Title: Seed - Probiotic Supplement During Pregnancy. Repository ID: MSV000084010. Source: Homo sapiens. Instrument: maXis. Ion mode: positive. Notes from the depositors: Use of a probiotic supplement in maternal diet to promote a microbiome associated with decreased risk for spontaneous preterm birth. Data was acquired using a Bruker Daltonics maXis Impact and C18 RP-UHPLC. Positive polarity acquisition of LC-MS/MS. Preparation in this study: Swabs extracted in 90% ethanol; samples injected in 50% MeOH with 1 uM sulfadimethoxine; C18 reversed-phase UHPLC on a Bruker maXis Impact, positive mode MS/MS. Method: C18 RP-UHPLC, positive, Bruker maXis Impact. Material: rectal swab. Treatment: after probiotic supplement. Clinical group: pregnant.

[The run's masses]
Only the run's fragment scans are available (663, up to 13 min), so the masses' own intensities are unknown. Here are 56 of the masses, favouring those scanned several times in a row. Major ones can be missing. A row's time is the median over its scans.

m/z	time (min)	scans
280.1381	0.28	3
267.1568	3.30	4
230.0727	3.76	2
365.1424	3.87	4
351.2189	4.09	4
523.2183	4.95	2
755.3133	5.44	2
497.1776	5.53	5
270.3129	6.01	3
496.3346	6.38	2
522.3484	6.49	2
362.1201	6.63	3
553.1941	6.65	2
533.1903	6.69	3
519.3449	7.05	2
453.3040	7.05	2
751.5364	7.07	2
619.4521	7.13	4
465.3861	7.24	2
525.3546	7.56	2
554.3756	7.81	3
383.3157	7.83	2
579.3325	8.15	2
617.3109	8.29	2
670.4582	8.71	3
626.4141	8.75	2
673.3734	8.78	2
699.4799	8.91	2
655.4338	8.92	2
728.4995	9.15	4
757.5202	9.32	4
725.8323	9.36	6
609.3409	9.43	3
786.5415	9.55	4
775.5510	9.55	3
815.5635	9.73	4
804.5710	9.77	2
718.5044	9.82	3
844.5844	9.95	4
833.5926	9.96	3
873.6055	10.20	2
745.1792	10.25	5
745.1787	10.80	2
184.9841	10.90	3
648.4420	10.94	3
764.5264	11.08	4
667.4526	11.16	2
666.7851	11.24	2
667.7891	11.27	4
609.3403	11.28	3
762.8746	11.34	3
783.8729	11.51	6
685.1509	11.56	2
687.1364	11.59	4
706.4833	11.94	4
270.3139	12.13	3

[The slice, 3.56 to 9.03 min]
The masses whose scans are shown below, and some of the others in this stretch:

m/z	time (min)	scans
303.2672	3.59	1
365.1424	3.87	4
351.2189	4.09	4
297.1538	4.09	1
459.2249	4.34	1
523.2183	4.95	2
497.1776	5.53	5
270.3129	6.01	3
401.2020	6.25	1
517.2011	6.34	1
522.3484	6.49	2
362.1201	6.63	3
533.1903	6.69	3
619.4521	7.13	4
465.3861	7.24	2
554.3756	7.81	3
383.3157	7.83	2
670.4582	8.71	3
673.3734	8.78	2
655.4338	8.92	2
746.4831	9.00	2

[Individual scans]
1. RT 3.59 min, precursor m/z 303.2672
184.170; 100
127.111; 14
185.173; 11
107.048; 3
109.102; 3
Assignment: Tentatively CCCCCCCC(=O)NCCC[N+](C)(C)CC(O)CO (C16H35N2O3, [M]+).
Annotated peaks: 127.111 C8H15O+; 184.170 C11H22NO+
Ranked candidates for C16H35N2O3 [M]+: CCCCCCCC(=O)NCCC[N+](C)(C)CC(O)CO 51%; something else 49%

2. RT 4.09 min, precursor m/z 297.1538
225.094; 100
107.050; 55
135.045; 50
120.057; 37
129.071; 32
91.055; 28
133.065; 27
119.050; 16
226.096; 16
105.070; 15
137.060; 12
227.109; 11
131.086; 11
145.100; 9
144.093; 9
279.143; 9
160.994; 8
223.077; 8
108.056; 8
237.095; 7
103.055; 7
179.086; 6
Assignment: Ranked ion formulas (unconfirmed): C16H25O3S+ 0.69. Under C16H25O3S+: assigned ions: 279.143 C16H23O2S+, 237.095 C13H17O2S+, 227.109 C12H19O2S+, 225.094 C12H17O2S+, 223.077 C12H15O2S+, 179.086 C14H11+, 145.100 C11H13+, 137.060 C8H9O2+, 135.045 C8H7O2+, 133.065 C9H9O+, 131.086 C10H11+, 129.071 C10H9+, 119.050 C8H7O+, 107.050 C7H7O+, 105.070 C8H9+, 103.055 C8H7+, 91.055 C7H7+.

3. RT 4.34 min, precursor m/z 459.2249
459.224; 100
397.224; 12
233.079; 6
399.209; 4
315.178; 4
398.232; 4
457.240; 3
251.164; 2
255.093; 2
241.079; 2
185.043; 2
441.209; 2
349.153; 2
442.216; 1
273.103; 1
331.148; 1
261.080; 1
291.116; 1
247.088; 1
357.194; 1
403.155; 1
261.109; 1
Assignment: Tentative composition C20H36NaO10+. This scan alone may not settle the call.
Annotated peaks: 261.080 C7H17O10+; 349.153 C15H25O9+; 357.194 C18H29O7+; 397.224 C19H34NaO7+ (CH2O3 lost); 403.155 C16H28NaO10+ (C4H8 lost); 441.209 C20H34NaO9+ (H2O lost); 459.224 precursor

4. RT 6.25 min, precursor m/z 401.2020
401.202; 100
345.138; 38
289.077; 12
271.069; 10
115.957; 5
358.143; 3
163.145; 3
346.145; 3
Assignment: Neutral losses: C4H8 to 345.138. Ranked ion formulas (unconfirmed): C21H29N4O2S+ 0.10.

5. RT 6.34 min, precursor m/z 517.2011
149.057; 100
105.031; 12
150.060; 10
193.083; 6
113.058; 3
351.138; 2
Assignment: Tentative composition C27H33O10+. This scan alone may not settle the call. Some main peaks are unassigned, so the spectrum may be mixed.

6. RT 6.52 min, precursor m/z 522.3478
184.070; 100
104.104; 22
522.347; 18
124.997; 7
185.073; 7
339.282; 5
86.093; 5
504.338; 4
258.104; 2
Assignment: Tentative composition C26H51NO7P+. What was isolated is the M+2 isotope of that ion.

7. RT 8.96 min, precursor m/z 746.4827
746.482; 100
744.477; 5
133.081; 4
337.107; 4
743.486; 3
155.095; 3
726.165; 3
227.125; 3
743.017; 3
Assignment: Tentative composition C42H69NO8P+. This scan alone may not settle the call.

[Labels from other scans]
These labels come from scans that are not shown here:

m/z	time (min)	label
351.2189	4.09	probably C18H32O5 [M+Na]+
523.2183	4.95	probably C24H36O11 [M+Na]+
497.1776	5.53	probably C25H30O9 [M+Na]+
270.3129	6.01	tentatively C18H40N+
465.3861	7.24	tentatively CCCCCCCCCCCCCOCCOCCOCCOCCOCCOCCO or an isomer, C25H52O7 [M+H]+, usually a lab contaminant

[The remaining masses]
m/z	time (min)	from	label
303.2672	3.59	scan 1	tentatively CCCCCCCC(=O)NCCC[N+](C)(C)CC(O)CO, C16H35N2O3 [M]+
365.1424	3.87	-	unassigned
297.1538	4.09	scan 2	unassigned
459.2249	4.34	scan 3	tentatively C20H36NaO10+
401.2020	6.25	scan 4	unassigned
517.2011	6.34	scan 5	tentatively C27H33O10+ (the spectrum may be mixed)
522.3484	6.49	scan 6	perhaps an isotope peak of C26H51NO7P+
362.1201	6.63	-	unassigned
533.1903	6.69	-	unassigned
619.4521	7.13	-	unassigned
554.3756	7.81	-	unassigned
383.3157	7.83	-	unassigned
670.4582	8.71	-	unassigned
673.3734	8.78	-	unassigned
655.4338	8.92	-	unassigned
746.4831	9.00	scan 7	tentatively C42H69NO8P+, in a PEG-type series, so probably a contaminant